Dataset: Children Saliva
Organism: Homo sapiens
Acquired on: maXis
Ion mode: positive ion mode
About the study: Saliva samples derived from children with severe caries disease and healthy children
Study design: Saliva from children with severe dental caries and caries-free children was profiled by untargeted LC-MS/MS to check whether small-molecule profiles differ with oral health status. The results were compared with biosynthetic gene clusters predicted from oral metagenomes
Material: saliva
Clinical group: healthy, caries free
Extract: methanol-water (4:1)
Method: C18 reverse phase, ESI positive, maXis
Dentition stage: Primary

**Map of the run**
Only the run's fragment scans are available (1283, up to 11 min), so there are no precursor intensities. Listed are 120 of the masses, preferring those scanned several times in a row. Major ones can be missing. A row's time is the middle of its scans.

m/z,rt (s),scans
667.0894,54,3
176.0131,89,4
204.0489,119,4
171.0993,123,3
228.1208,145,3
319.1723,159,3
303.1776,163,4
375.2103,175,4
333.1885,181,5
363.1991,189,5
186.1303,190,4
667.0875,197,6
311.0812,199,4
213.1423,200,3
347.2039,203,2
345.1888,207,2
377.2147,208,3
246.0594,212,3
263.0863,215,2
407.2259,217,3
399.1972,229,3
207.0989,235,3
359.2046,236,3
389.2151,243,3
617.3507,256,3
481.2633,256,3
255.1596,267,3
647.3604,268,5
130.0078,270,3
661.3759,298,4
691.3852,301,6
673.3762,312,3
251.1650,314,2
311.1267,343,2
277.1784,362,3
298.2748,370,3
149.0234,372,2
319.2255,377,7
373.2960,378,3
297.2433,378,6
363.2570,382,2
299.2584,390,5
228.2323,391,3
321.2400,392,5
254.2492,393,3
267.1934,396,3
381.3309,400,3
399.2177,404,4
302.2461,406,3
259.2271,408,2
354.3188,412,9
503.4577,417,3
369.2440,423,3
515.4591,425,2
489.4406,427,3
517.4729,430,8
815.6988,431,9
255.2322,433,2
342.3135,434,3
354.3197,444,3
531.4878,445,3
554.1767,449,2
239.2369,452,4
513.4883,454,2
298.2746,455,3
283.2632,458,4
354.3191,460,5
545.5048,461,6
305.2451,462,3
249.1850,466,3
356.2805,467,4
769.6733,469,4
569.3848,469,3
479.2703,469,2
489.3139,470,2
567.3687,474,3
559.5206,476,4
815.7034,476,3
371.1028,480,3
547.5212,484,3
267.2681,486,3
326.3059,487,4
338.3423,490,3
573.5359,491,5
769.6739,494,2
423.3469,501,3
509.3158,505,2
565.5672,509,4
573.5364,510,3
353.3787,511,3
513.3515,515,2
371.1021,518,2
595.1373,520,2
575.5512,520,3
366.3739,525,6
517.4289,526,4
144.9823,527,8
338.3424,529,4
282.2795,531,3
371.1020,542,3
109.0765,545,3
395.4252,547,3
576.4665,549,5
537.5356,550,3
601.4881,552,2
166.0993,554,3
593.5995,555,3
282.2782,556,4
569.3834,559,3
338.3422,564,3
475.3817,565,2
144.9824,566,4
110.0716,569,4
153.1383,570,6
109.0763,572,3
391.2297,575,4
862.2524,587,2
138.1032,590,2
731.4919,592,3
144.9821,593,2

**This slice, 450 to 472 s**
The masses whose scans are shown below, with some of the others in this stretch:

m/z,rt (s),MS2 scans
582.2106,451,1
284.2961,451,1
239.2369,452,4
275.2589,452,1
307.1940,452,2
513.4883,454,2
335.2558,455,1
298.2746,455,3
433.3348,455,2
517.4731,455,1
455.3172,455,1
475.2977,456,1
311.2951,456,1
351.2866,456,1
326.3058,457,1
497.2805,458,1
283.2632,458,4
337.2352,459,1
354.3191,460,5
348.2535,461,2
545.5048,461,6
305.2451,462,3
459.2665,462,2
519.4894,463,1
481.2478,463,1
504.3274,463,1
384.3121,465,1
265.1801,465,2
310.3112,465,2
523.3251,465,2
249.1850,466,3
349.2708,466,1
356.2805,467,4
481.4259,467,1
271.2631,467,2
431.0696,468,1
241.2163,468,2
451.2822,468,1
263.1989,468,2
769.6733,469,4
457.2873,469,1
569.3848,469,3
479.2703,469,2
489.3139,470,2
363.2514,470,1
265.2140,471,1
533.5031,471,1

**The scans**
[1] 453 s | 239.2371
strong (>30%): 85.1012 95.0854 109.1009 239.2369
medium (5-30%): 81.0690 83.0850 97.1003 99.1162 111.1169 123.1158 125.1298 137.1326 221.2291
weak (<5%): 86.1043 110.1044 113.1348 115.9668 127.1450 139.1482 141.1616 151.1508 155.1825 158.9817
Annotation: Ion formula C16H31O+; adduct and structure open. Class: Fatty Acyls.
Assigned peaks:
- m/z 239.2369 C16H31O+ (precursor)
- m/z 139.1482 C10H19+
- m/z 137.1326 C10H17+
- m/z 123.1158 C9H15+
- m/z 111.1169 C8H15+
- m/z 109.1009 C8H13+
- m/z 99.1162 C7H15+
- m/z 97.1003 C7H13+
- m/z 95.0854 C7H11+
- m/z 85.1012 C6H13+
- m/z 83.0850 C6H11+
- m/z 81.0690 C6H9+

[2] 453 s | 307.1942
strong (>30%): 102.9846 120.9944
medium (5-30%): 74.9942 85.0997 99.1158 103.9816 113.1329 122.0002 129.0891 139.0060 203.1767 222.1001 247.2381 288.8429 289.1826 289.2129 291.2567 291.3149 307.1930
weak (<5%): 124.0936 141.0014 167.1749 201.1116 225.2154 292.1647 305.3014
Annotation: Ion C15H31O4S+, likely [M+H]+ of C15H30O4S; structure open.
Assigned peaks:
- m/z 307.1930 C15H31O4S+ (precursor)
- m/z 289.1826 C15H29O3S+ (loss of H2O)
- m/z 139.0060 C3H7O4S+
- m/z 120.9944 C3H5O3S+
- m/z 113.1329 C8H17+
- m/z 102.9846 C3H3O2S+
- m/z 99.1158 C7H15+

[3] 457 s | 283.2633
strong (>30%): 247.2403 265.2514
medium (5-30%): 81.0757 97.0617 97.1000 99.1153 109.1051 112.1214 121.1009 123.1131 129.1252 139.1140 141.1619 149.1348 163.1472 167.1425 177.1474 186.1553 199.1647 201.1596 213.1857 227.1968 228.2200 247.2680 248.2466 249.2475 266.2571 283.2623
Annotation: Ion formula C18H35O2+; adduct and structure open.
Assigned peaks:
- m/z 283.2623 C18H35O2+ (precursor)
- m/z 265.2514 C18H33O+ (loss of H2O)
- m/z 247.2403 C18H31+ (loss of 2 H2O)
- m/z 213.1857 C13H25O2+ (loss of C5H10)
- m/z 167.1425 C11H19O+
- m/z 121.1009 C9H13+
- m/z 97.1000 C7H13+
Ranked candidates for C18H34O2 [M+H]+:
- 5-tetradecyloxolan-2-one, CCCCCCCCCCCCCCC1CCC(=O)O1, p=23%
- something else, p=77%

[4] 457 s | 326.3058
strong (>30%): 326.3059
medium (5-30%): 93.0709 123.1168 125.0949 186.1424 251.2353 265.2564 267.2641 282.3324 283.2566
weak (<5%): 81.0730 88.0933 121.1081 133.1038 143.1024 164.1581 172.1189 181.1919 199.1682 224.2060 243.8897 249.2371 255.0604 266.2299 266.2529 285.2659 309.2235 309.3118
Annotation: Ion formula C20H40NO2+; adduct and structure open.

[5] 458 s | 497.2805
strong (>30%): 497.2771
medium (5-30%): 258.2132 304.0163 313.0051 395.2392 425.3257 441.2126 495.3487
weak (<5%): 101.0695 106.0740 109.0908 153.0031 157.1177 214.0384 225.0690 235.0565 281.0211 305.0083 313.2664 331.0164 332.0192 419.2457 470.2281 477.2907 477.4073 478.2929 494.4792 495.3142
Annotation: Ion formula C28H43NaO4P+; adduct and structure open. This ion alone may not settle the call.

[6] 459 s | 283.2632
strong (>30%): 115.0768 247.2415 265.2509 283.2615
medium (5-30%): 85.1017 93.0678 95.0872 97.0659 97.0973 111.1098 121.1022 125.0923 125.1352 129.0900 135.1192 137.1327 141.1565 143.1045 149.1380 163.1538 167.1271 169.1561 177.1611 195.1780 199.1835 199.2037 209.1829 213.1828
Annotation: Losses from the precursor: H2O to 265.2509, 2 H2O to 247.2415. Low-mass fragments fit 137.1327 C10H17+, 85.1017 C6H13+.

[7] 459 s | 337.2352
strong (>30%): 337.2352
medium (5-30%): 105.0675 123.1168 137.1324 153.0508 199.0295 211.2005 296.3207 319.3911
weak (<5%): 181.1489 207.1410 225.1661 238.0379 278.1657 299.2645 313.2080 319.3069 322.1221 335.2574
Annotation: Best ion formula, uncertain: C18H34NaO4+.

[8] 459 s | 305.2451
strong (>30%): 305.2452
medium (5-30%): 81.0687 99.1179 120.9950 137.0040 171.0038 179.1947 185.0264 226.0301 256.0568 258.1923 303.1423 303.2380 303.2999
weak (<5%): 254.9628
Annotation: Ion formula C18H34NaO2+; adduct and structure open. This ion alone may not settle the call.

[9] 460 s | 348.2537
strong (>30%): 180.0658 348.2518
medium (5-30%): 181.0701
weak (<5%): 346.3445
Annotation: Best ion formula, uncertain: C21H34NO3+. A better scan would help confirm this.
Assigned peaks:
- m/z 348.2518 C21H34NO3+ (precursor)
- m/z 180.0658 C9H10NO3+

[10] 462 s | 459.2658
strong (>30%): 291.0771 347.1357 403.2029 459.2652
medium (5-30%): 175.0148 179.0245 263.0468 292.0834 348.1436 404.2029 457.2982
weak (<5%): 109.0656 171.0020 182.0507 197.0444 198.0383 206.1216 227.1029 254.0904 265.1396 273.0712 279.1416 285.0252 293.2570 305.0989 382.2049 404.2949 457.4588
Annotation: Losses from the precursor: C4H8 to 403.2029. Low-mass fragments fit 109.0656 C7H9O+.

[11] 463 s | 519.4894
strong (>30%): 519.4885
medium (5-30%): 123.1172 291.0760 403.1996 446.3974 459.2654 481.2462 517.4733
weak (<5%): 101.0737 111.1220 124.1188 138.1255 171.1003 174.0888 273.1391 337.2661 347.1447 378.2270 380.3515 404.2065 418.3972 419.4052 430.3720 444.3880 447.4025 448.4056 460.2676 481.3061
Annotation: Best ion formula, uncertain: C33H63N2O2+. A better scan would help confirm this.

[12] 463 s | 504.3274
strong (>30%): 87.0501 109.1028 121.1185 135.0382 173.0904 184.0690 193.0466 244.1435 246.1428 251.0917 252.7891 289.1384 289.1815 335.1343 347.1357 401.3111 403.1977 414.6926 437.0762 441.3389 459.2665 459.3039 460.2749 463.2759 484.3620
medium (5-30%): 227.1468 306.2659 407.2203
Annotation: Losses from the precursor: CH3NO to 459.3039, C2H7N to 459.2665.

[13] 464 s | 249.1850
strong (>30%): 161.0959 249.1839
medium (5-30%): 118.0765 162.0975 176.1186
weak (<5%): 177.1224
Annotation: Ion C16H25O2+, likely [M+H]+ of C16H24O2; structure open.
Assigned peaks:
- m/z 249.1839 C16H25O2+ (precursor)
- m/z 176.1186 C12H16O+•
- m/z 161.0959 C11H13O+ (loss of C5H12O)
- m/z 118.0765 C9H10+•

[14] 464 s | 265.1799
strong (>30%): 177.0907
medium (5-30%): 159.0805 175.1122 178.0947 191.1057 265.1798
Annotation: Ion C16H25O3+, likely [M+H]+ of C16H24O3; structure open.
Assigned peaks:
- m/z 265.1798 C16H25O3+ (precursor)
- m/z 191.1057 C12H15O2+ (loss of C4H10O)
- m/z 177.0907 C11H13O2+ (loss of C5H12O)
- m/z 175.1122 C12H15O+ (loss of C4H10O2)

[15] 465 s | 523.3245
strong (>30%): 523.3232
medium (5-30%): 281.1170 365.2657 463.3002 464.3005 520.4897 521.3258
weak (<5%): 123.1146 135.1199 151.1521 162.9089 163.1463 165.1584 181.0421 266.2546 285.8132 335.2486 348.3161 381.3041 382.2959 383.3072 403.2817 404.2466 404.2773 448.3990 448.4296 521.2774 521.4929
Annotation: Ion formula C27H48NaO8+; adduct and structure open. A better scan would help confirm this.

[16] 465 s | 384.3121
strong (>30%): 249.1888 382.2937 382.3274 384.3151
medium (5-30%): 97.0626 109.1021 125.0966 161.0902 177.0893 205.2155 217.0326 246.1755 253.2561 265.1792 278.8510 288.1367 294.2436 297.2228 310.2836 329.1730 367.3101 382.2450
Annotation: Low-mass fragments fit 125.0966 C8H13O+, 109.1021 C8H13+.

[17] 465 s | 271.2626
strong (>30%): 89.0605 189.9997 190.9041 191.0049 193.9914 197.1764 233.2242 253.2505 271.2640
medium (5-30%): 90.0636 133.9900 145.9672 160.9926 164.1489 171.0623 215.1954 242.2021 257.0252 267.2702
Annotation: Best ion formula, uncertain: C17H35O2+. A better scan would help confirm this. Some main peaks are unassigned, so the spectrum may be mixed.

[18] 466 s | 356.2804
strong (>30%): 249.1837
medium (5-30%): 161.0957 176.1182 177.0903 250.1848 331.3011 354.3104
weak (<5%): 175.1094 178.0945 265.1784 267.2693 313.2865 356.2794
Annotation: Ion C20H38NO4+, likely [M+NH4]+ of C20H34O4; structure open. Some main peaks are unassigned, so the spectrum may be mixed.

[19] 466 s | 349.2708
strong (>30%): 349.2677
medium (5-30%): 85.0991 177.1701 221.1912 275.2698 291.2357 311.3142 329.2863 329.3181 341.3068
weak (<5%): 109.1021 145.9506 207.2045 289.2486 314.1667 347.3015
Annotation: Losses from the precursor: C2H4O2 to 289.2486, C2H2O3 to 275.2698. Low-mass fragments fit 109.1021 C8H13+.

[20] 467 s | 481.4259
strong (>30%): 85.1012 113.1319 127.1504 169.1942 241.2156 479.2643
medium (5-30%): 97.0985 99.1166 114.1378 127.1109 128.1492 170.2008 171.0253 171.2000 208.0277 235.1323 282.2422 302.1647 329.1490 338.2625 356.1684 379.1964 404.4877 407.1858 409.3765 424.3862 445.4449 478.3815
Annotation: Ion formula C30H57O4+; adduct and structure open. A better scan would help confirm this.
Assigned peaks:
- m/z 241.2156 C15H29O2+
- m/z 169.1942 C12H25+
- m/z 127.1109 C8H15O+
- m/z 113.1319 C8H17+
- m/z 99.1166 C7H15+
- m/z 85.1012 C6H13+

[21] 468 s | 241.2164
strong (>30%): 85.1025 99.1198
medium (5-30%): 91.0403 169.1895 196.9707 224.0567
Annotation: Best ion formula, uncertain: C15H29O2+. A better scan would help confirm this. Some main peaks are unassigned, so the spectrum may be mixed.

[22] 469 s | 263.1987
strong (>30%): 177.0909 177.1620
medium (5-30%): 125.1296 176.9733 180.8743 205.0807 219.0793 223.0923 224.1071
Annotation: Ion formula C15H28NaO2+; adduct and structure open. This ion alone may not settle the call. Some main peaks are unassigned, so the spectrum may be mixed.

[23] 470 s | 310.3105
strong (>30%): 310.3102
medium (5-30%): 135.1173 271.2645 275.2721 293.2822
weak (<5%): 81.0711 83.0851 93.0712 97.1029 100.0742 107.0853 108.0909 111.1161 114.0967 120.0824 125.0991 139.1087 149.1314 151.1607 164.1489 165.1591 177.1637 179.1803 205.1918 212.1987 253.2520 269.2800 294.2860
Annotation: Ion formula C20H40NO+; adduct and structure open.
Assigned peaks:
- m/z 310.3102 C20H40NO+ (precursor)
- m/z 293.2822 C20H37O+ (loss of NH3)
- m/z 275.2721 C20H35+ (loss of H2O + NH3)
- m/z 253.2520 C17H33O+ (loss of C3H7N)
- m/z 179.1803 C13H23+
- m/z 149.1314 C11H17+
- m/z 135.1173 C10H15+
- m/z 111.1161 C8H15+
- m/z 107.0853 C8H11+
- m/z 83.0851 C6H11+

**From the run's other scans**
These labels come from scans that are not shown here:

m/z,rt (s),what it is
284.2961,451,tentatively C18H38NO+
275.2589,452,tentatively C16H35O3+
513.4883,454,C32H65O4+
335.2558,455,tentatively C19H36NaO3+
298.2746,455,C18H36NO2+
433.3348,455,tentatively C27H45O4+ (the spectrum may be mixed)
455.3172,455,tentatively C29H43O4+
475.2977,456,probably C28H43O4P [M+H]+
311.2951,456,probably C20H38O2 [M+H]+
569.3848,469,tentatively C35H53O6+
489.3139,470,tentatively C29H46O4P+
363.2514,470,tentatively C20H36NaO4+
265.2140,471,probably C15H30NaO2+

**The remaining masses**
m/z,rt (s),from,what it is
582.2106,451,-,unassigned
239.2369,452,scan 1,C16H31O+
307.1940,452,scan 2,probably C15H30O4S [M+H]+
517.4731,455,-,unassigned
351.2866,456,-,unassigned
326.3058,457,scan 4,probably C20H40NO2+
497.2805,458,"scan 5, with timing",probably [M+Na]+ of the molecule that gives 475.2977 (C28H43O4P)
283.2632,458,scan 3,C18H35O2+
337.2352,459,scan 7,tentatively C18H34NaO4+
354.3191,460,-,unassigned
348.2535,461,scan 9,tentatively C21H34NO3+
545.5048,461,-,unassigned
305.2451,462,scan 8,probably C18H34NaO2+
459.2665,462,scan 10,unassigned
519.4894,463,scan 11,tentatively C33H63N2O2+
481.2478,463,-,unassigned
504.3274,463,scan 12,unassigned
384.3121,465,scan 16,unassigned
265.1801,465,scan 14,probably C16H24O3 [M+H]+
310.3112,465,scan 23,C20H40NO+
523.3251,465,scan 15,probably C27H48NaO8+
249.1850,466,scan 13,probably C16H24O2 [M+H]+
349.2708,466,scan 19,unassigned
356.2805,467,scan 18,probably C20H34O4 [M+NH4]+ (the spectrum may be mixed)
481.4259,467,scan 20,probably C30H57O4+
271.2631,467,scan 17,tentatively C17H35O2+ (the spectrum may be mixed)
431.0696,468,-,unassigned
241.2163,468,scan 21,tentatively C15H29O2+ (the spectrum may be mixed)
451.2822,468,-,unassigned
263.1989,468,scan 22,probably C15H28NaO2+ (the spectrum may be mixed)
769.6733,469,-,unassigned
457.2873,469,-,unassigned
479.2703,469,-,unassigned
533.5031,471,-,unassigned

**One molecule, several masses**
- At 456 s, 2 masses probably come from one molecule, C28H43O4P: 475.2977 [M+H]+ and 497.2805 [M+Na]+.